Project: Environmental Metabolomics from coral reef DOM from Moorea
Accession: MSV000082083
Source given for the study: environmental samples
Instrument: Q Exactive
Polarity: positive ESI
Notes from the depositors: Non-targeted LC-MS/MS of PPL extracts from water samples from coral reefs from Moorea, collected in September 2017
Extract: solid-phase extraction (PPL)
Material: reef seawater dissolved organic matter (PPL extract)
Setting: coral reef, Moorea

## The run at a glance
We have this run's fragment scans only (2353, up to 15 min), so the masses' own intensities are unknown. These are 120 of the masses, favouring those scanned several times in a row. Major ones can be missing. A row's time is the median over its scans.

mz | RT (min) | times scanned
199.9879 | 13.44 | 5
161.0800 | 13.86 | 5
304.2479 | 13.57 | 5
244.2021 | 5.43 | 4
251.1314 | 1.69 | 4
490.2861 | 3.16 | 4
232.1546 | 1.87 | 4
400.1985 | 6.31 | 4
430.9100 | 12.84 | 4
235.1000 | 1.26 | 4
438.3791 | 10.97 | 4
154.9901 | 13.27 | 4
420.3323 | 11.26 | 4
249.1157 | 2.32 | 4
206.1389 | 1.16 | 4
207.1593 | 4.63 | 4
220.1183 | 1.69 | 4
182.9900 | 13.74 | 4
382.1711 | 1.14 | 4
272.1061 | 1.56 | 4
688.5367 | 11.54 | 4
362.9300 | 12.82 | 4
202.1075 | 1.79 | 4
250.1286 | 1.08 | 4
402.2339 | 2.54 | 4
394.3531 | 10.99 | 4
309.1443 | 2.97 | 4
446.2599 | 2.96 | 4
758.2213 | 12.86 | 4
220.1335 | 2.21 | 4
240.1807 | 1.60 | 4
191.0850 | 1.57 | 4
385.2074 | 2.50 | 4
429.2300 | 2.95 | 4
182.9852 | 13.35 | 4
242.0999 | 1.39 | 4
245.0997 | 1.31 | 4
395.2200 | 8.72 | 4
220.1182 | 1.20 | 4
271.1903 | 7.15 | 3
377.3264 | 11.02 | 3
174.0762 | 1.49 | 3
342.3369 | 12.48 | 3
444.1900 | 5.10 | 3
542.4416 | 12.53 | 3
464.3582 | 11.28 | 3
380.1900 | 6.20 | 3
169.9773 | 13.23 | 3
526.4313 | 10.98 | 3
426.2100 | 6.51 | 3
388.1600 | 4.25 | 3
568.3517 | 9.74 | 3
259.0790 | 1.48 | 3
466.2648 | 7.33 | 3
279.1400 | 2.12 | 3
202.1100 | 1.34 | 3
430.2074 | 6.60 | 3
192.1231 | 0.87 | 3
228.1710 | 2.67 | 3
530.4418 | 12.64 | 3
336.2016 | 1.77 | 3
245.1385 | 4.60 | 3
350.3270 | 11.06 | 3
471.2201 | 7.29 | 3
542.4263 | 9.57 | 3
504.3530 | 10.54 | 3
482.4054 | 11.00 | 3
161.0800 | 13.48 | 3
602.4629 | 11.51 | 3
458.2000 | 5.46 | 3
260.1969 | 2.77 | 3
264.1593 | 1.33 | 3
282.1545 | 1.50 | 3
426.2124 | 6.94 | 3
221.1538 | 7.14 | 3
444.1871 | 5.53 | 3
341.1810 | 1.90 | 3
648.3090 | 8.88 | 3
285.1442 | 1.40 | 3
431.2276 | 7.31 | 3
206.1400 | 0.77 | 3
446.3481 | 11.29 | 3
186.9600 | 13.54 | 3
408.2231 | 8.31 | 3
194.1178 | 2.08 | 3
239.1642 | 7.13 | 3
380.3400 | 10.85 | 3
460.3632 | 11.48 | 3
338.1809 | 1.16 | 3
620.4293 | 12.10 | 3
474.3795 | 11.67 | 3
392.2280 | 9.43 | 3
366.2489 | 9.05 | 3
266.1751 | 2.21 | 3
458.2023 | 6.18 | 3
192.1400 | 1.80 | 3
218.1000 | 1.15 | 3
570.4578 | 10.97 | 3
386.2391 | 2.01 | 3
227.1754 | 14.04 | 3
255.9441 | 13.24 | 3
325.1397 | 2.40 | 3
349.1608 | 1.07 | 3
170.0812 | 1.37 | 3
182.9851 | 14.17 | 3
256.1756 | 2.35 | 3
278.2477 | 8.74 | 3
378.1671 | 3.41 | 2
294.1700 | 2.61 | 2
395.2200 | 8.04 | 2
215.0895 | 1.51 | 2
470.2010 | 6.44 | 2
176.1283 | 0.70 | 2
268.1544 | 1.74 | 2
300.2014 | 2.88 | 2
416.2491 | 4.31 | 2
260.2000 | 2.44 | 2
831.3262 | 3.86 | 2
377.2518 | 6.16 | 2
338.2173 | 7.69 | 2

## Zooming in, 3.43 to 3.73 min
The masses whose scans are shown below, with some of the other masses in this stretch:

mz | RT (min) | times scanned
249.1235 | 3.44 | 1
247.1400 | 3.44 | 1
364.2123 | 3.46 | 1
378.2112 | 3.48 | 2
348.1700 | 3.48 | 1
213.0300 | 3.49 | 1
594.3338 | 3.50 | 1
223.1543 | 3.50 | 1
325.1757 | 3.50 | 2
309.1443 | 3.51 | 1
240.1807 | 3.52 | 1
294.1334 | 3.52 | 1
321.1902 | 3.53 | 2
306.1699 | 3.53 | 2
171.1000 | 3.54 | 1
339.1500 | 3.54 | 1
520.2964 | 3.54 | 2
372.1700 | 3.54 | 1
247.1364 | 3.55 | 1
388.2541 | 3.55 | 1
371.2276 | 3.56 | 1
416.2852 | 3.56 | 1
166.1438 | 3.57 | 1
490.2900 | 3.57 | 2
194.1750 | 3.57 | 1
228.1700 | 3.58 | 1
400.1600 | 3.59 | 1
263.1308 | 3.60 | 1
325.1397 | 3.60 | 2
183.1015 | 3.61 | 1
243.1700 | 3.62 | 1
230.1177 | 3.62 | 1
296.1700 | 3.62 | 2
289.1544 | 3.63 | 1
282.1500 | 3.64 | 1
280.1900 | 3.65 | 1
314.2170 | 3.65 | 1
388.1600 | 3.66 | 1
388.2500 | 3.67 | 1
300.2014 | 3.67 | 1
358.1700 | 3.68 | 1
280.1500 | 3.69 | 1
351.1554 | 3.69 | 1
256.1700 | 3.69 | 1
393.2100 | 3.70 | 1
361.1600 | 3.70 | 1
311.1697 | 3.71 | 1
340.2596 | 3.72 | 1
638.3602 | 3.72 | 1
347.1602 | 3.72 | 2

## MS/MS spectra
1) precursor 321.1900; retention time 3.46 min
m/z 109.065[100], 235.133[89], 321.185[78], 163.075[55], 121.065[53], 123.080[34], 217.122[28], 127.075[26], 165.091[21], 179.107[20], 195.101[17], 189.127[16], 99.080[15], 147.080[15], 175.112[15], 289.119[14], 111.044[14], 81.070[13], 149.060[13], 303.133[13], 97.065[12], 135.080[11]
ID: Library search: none. Formula candidates: C15H29O7+, score 0.25. By mass alone: 165.091 C10H13O2+, 135.080 C9H11O+, 127.075 C7H11O2+, 123.080 C8H11O+, 121.065 C8H9O+, 111.044 C6H7O2+, 109.065 C7H9O+, 99.080 C6H11O+, 97.065 C6H9O+, 81.070 C6H9+.

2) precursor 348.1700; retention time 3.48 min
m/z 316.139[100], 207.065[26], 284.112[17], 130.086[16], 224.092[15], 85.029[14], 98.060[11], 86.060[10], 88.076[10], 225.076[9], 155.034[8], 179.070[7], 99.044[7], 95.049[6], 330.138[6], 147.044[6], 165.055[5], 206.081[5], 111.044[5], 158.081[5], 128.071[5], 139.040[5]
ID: Likely calcium adduct ion: CaC14H30NO6+.

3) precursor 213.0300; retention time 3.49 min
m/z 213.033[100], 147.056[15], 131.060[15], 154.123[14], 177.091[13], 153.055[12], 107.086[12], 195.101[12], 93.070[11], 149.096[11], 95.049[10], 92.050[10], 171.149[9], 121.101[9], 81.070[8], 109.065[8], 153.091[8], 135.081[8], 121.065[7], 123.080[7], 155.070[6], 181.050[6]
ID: Ion C8H9N2O3S+, likely [M+H]+ of C8H8N2O3S; structure open.

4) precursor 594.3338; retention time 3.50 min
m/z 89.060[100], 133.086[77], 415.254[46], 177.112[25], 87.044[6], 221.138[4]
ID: Ion C24H52NO15+, likely [M+NH4]+ of C24H48O15; structure open. Class: Organooxygen compounds.
Peaks: 415.254 = C18H39O10+ (C6H13NO5 lost); 221.138 = C10H21O5+; 177.112 = C8H17O4+; 133.086 = C6H13O3+; 89.060 = C4H9O2+; 87.044 = C4H7O2+
Structure candidates for C24H48O15 [M+NH4]+, most likely first: OCCOCCOCCOCCOCCOCCOCCOCCOCCOC1OC(CO)C(O)C(O)C1O (in silico), p=21%; other, p=79%

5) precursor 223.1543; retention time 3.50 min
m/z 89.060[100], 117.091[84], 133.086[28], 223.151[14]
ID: Composition C10H23O5+; not identified further.
Peaks: 133.086 = C6H13O3+ (C4H10O2 lost); 117.091 = C6H13O2+ (C4H10O3 lost); 89.060 = C4H9O2+ (C6H14O3 lost)

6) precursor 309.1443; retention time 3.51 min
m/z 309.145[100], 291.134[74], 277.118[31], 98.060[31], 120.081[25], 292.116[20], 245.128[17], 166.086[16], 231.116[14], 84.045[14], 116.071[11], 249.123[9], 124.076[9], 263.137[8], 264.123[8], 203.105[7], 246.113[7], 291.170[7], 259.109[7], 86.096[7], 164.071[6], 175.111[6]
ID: Ion C15H21N2O5+, likely [M+H]+ of C15H20N2O5; structure open.
Peaks: 309.145 = C15H21N2O5+ precursor; 291.134 = C15H19N2O4+ (H2O lost); 277.118 = C14H17N2O4+ (CH4O lost); 264.123 = C14H18NO4+ (CH3NO lost); 259.109 = C14H15N2O3+; 249.123 = C13H17N2O3+ (C2H4O2 lost); 246.113 = C14H16NO3+ (CH5NO2 lost); 245.128 = C14H17N2O2+ (CH2O2 + H2O lost); 175.111 = C12H15O+ (C3H6N2O4 lost); 166.086 = C9H12NO2+ (C6H9NO3 lost); 164.071 = C9H10NO2+ (C6H11NO3 lost); 124.076 = C7H10NO+ (C8H11NO4 lost); 120.081 = C8H10N+ (C7H11NO5 lost); 116.071 = C5H10NO2+ (C10H11NO3 lost); 98.060 = C5H8NO+; 86.096 = C5H12N+; 84.045 = C4H6NO+

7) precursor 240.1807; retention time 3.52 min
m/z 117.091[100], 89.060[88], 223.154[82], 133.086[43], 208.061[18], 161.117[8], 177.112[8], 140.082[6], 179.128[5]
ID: Tentatively 3,6,9,12-Tetraoxatetradecan-1-ol, CCOCCOCCOCCOCCO (C10H22O5, [M+NH4]+).
Peaks: 223.154 = C10H23O5+ (NH3 lost); 179.128 = C8H19O4+ (C2H7NO lost); 177.112 = C8H17O4+; 161.117 = C8H17O3+; 117.091 = C6H13O2+; 89.060 = C4H9O2+
Structure candidates for C10H22O5 [M+NH4]+, most likely first: 3,6,9,12-Tetraoxatetradecan-1-ol, CCOCCOCCOCCOCCO, p=69%; other, p=31%

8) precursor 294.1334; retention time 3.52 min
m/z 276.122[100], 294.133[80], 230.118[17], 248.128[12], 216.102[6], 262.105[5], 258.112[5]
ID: Ion C15H20NO5+, likely [M+H]+ of C15H19NO5; structure open.
Peaks: 294.133 = C15H20NO5+ precursor; 276.122 = C15H18NO4+ (H2O lost); 258.112 = C15H16NO3+ (2 H2O lost); 248.128 = C14H18NO3+ (CH2O2 lost); 230.118 = C14H16NO2+ (CH2O2 + H2O lost); 216.102 = C13H14NO2+ (C2H6O3 lost)

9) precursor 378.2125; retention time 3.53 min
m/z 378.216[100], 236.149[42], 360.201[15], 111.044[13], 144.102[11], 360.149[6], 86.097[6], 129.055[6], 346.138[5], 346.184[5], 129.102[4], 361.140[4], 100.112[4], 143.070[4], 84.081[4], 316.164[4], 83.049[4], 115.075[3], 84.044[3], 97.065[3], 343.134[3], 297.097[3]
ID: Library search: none. Formula: undetermined. By mass alone: 144.102 C7H14NO2+, 143.070 C7H11O3+, 129.102 C6H13N2O+, 129.055 C6H9O3+, 115.075 C6H11O2+, 111.044 C6H7O2+, 100.112 C6H14N+, 97.065 C6H9O+, 86.097 C5H12N+, 84.081 C5H10N+, 84.044 C4H6NO+, 83.049 C5H7O+.

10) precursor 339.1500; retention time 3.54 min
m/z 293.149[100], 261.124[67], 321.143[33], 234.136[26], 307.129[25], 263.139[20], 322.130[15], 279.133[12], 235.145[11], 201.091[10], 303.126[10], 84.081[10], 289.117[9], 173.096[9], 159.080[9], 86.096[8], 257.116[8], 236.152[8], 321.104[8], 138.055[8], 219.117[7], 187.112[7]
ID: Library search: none. Formula: undetermined. By mass alone: 173.096 C12H13O+, 138.055 C7H8NO2+, 86.096 C5H12N+, 84.081 C5H10N+.

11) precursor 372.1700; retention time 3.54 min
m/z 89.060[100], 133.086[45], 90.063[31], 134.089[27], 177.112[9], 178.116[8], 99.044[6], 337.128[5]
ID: Reads as metal adduct ion. This scan alone may not settle the call.

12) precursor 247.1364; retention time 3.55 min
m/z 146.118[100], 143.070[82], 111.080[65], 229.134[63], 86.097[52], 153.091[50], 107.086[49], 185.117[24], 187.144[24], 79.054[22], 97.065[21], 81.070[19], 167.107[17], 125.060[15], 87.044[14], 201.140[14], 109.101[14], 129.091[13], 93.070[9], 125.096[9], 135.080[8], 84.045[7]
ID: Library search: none. Formula: undetermined. By mass alone: 143.070 C7H11O3+, 129.091 C7H13O2+, 125.096 C8H13O+, 111.080 C7H11O+, 109.101 C8H13+, 97.065 C6H9O+, 87.044 C4H7O2+, 81.070 C6H9+.

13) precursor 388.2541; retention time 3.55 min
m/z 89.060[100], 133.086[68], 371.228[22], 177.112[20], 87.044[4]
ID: Best structure, with high confidence: Octaethylene glycol, OCCOCCOCCOCCOCCOCCOCCOCCO (C16H34O9, [M+NH4]+). Class: Organooxygen compounds.
Peaks: 371.228 = C16H35O9+ (NH3 lost); 177.112 = C8H17O4+ from *CCOCCOCCOCCO; 133.086 = C6H13O3+ from *CCOCCOCCO; 89.060 = C4H9O2+ from *CCOCCO; 87.044 = C4H7O2+
Structure candidates for C16H34O9 [M+NH4]+, most likely first: Octaethylene glycol, OCCOCCOCCOCCOCCOCCOCCOCCO, p=91%; other, p=9%

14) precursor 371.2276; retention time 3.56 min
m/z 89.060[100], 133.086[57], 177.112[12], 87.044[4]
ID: Appears at about the same time as scan 13, and the two masses fit one molecule, C16H34O9, as [M+NH4]+ there and [M+H]+ here. The ion is then C16H35O9+.
Peaks: 177.112 = C8H17O4+ (C8H18O5 lost); 133.086 = C6H13O3+; 89.060 = C4H9O2+; 87.044 = C4H7O2+

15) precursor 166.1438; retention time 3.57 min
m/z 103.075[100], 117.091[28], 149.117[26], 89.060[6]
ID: Ion C7H20NO3+, likely [M+NH4]+ of C7H16O3; structure open.
Peaks: 149.117 = C7H17O3+ (NH3 lost); 117.091 = C6H13O2+; 103.075 = C5H11O2+; 89.060 = C4H9O2+
Structure candidates for C7H16O3 [M+NH4]+, most likely first: 1-ethoxy-2-(2-methoxyethoxy)ethane, CCOCCOCCOC, p=7%; 1-ethoxy-2,3-dimethoxypropane, CCOCC(COC)OC, p=3%; other, p=90%

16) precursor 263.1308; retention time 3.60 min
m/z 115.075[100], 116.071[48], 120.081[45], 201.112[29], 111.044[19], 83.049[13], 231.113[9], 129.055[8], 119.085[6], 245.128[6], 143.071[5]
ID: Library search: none. Formula: undetermined. By mass alone: 129.055 C6H9O3+, 120.081 C8H10N+, 119.085 C9H11+, 115.075 C6H11O2+, 83.049 C5H7O+.

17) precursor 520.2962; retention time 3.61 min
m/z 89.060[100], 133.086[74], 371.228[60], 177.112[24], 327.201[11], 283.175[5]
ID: Ion C21H46NO13+, likely [M+NH4]+ of C21H42O13; structure open. Class: Organooxygen compounds.
Peaks: 371.228 = C16H35O9+ (C5H11NO4 lost); 327.201 = C14H31O8+ (C7H15NO5 lost); 283.175 = C12H27O7+; 177.112 = C8H17O4+; 133.086 = C6H13O3+; 89.060 = C4H9O2+
Structure candidates for C21H42O13 [M+NH4]+, most likely first: OCCOCCOCCOCCOCCOCCOCCOCCOC1OCC(O)C(O)C1O (in silico), p=10%; OCCOCCOCCOCCOCCOCCOCCOCCOC1OC(CO)C(O)C1O (in silico), p=5%; other, p=85%

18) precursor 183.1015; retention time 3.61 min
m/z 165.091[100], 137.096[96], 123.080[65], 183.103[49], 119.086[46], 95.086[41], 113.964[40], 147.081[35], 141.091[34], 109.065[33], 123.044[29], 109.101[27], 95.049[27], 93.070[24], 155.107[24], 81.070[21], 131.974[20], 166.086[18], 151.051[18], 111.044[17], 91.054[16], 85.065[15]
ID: Composition C10H15O3+; not identified further.
Peaks: 183.103 = C10H15O3+ precursor; 165.091 = C10H13O2+ (H2O lost); 155.107 = C9H15O2+ (CO lost); 147.081 = C10H11O+ (2 H2O lost); 141.091 = C8H13O2+ (C2H2O lost); 137.096 = C9H13O+ (CH2O2 lost); 123.080 = C8H11O+ (C2H4O2 lost); 123.044 = C7H7O2+ (C3H8O lost); 119.086 = C9H11+ (CH2O2 + H2O lost); 111.044 = C6H7O2+ (C4H8O lost); 109.101 = C8H13+ (C2H2O3 lost); 109.065 = C7H9O+ (C3H6O2 lost); 95.086 = C7H11+ (C3H4O3 lost); 95.049 = C6H7O+ (C4H8O2 lost); 93.070 = C7H9+ (C3H6O3 lost); 91.054 = C7H7+ (C3H8O3 lost); 85.065 = C5H9O+ (C5H6O2 lost); 81.070 = C6H9+ (C4H6O3 lost)

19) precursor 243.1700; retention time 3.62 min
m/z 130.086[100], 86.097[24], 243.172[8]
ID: Ion C12H23N2O3+, likely [M+H]+ of C12H22N2O3; structure open. Class: Carboxylic acids and derivatives.
Peaks: 243.172 = C12H23N2O3+ precursor; 130.086 = C6H12NO2+ (C6H11NO lost); 86.097 = C5H12N+ (C7H11NO3 lost)

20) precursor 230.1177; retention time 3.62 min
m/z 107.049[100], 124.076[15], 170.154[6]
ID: Composition C14H16NO2+; not identified further.
Peaks: 124.076 = C7H10NO+ (C7H6O lost); 107.049 = C7H7O+ (C7H9NO lost)

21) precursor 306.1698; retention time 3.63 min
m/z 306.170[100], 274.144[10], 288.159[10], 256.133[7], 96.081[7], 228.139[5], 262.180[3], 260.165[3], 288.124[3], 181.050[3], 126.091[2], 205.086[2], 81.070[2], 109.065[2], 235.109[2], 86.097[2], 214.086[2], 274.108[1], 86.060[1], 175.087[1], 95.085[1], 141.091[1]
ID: Ion C17H24NO4+, likely [M+H]+ of C17H23NO4; structure open.
Peaks: 306.170 = C17H24NO4+ precursor; 288.159 = C17H22NO3+ (H2O lost); 274.144 = C16H20NO3+ (CH4O lost); 262.180 = C16H24NO2+ (CO2 lost); 260.165 = C16H22NO2+ (CH2O2 lost); 256.133 = C16H18NO2+; 228.139 = C15H18NO+ (C2H6O3 lost); 205.086 = C12H13O3+ (C5H11NO lost); 181.050 = C9H9O4+ (C8H15N lost); 141.091 = C8H13O2+ (C9H11NO2 lost); 126.091 = C7H12NO+ (C10H12O3 lost); 109.065 = C7H9O+ (C10H15NO3 lost); 96.081 = C6H10N+; 95.085 = C7H11+; 86.097 = C5H12N+; 86.060 = C4H8NO+; 81.070 = C6H9+

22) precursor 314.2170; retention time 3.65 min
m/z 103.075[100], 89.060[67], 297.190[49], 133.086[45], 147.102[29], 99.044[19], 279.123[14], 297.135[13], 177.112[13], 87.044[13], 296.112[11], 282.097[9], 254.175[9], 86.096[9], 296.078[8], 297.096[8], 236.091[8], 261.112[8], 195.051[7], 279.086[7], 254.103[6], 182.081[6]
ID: Ion C13H32NO7+, likely [M+NH4]+ of C13H28O7; structure open.
Peaks: 297.190 = C13H29O7+ (NH3 lost); 147.102 = C7H15O3+; 133.086 = C6H13O3+; 103.075 = C5H11O2+; 99.044 = C5H7O2+; 89.060 = C4H9O2+; 87.044 = C4H7O2+
Structure candidates for C13H28O7 [M+NH4]+, most likely first: hexaethylene glycol monomethyl ether, COCCOCCOCCOCCOCCOCCO, p=46%; other, p=54%

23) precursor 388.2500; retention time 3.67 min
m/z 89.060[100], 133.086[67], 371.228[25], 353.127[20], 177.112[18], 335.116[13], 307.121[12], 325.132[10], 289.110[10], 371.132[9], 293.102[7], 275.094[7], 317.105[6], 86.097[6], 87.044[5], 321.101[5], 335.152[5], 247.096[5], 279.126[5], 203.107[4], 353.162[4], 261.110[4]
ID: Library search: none. Formula: undetermined. By mass alone: 133.086 C6H13O3+, 89.060 C4H9O2+, 87.044 C4H7O2+, 86.097 C5H12N+.

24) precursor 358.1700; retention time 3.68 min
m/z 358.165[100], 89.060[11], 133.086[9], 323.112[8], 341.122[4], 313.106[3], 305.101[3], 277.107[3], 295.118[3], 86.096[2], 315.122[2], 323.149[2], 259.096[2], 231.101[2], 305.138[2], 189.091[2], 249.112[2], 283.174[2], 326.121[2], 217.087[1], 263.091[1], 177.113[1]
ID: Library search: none. Formula: undetermined. By mass alone: 133.086 C6H13O3+, 89.060 C4H9O2+, 86.096 C5H12N+.

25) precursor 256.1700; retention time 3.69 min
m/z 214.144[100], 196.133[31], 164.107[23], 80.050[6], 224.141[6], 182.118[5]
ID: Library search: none. Formula: undetermined. By mass alone: 164.107 C10H14NO+, 80.050 C5H6N+.

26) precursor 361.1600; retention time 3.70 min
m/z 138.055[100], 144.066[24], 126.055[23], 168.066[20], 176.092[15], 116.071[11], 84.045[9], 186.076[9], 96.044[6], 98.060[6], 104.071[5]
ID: Best ion formula, uncertain: C15H25N2O8+.
Peaks: 186.076 = C8H12NO4+ (C7H13NO4 lost); 176.092 = C7H14NO4+ (C8H11NO4 lost); 168.066 = C8H10NO3+ (C7H15NO5 lost); 144.066 = C6H10NO3+; 138.055 = C7H8NO2+; 126.055 = C6H8NO2+; 116.071 = C5H10NO2+; 104.071 = C4H10NO2+; 98.060 = C5H8NO+; 96.044 = C5H6NO+; 84.045 = C4H6NO+
Structure candidates, most likely first: COC(=O)C(C)NC(=O)C(C)OC1C(O)C2COC(O2)C1NC(C)=O as [M+H]+ (in silico), p=9%; COC(=O)C(C)NC(=O)C(C)OC1C(O)C(CO)OC(O)C1NC(C)=O as [M+H-H2O]+ (in silico), p=4%; other, p=87%

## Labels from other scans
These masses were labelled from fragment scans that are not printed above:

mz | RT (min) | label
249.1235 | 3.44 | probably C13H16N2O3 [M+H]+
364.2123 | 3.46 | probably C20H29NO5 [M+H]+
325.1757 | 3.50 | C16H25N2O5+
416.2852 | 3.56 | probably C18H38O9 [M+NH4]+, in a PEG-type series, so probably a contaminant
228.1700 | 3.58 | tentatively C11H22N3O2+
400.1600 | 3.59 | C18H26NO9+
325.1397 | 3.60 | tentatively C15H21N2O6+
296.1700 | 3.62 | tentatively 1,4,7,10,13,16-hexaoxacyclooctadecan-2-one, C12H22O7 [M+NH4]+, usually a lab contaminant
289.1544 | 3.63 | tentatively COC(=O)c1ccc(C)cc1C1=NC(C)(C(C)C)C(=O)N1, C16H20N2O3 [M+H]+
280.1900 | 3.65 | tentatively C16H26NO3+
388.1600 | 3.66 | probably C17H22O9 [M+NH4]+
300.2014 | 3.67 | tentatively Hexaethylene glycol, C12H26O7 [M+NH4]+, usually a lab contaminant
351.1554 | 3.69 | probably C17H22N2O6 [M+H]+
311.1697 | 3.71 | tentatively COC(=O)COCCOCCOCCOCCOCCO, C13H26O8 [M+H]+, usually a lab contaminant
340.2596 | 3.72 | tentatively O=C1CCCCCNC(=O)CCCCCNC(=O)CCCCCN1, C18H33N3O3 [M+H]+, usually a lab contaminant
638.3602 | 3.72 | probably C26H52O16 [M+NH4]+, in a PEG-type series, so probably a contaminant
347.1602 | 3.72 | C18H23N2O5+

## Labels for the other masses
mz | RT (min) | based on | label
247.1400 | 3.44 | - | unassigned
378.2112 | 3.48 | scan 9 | unassigned
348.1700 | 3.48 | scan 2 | probably a calcium adduct ion
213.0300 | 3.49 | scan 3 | probably C8H8N2O3S [M+H]+
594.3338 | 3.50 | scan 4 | probably C24H48O15 [M+NH4]+, in a PEG-type series, so probably a contaminant
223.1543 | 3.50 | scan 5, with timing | probably [M+H]+ of the molecule that gives 240.1807 (tentatively 3,6,9,12-Tetraoxatetradecan-1-ol), usually a lab contaminant
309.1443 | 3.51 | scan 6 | probably C15H20N2O5 [M+H]+
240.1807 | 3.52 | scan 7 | tentatively 3,6,9,12-Tetraoxatetradecan-1-ol, C10H22O5 [M+NH4]+, usually a lab contaminant
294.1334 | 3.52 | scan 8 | probably C15H19NO5 [M+H]+
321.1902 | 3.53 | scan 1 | unassigned
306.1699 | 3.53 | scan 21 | probably C17H23NO4 [M+H]+
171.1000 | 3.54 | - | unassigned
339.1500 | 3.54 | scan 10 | unassigned
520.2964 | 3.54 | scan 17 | probably C21H42O13 [M+NH4]+
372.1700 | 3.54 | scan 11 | probably a metal adduct ion
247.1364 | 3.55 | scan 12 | unassigned
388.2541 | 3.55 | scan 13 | Octaethylene glycol, C16H34O9 [M+NH4]+, usually a lab contaminant
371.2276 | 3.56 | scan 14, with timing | probably [M+H]+ of the molecule that gives 388.2541 (Octaethylene glycol), usually a lab contaminant
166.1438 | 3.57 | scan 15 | probably C7H16O3 [M+NH4]+
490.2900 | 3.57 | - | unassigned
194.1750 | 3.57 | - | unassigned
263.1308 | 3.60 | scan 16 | unassigned
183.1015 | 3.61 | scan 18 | C10H15O3+
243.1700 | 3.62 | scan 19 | probably C12H22N2O3 [M+H]+
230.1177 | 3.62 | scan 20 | C14H16NO2+
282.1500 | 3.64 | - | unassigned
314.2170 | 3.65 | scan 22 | probably C13H28O7 [M+NH4]+
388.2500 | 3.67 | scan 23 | unassigned
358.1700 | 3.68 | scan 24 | unassigned
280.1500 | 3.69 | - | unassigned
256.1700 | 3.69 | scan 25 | unassigned
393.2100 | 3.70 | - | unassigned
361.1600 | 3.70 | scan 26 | tentatively C15H25N2O8+

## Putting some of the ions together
- At 3.52 min, 2 masses probably come from one molecule, tentatively 3,6,9,12-Tetraoxatetradecan-1-ol (C10H22O5), usually a lab contaminant: 240.1807 [M+NH4]+ and 223.1543 [M+H]+.
- At 3.55 min, 2 masses probably come from one molecule, Octaethylene glycol (C16H34O9), usually a lab contaminant: 388.2541 [M+NH4]+ and 371.2276 [M+H]+.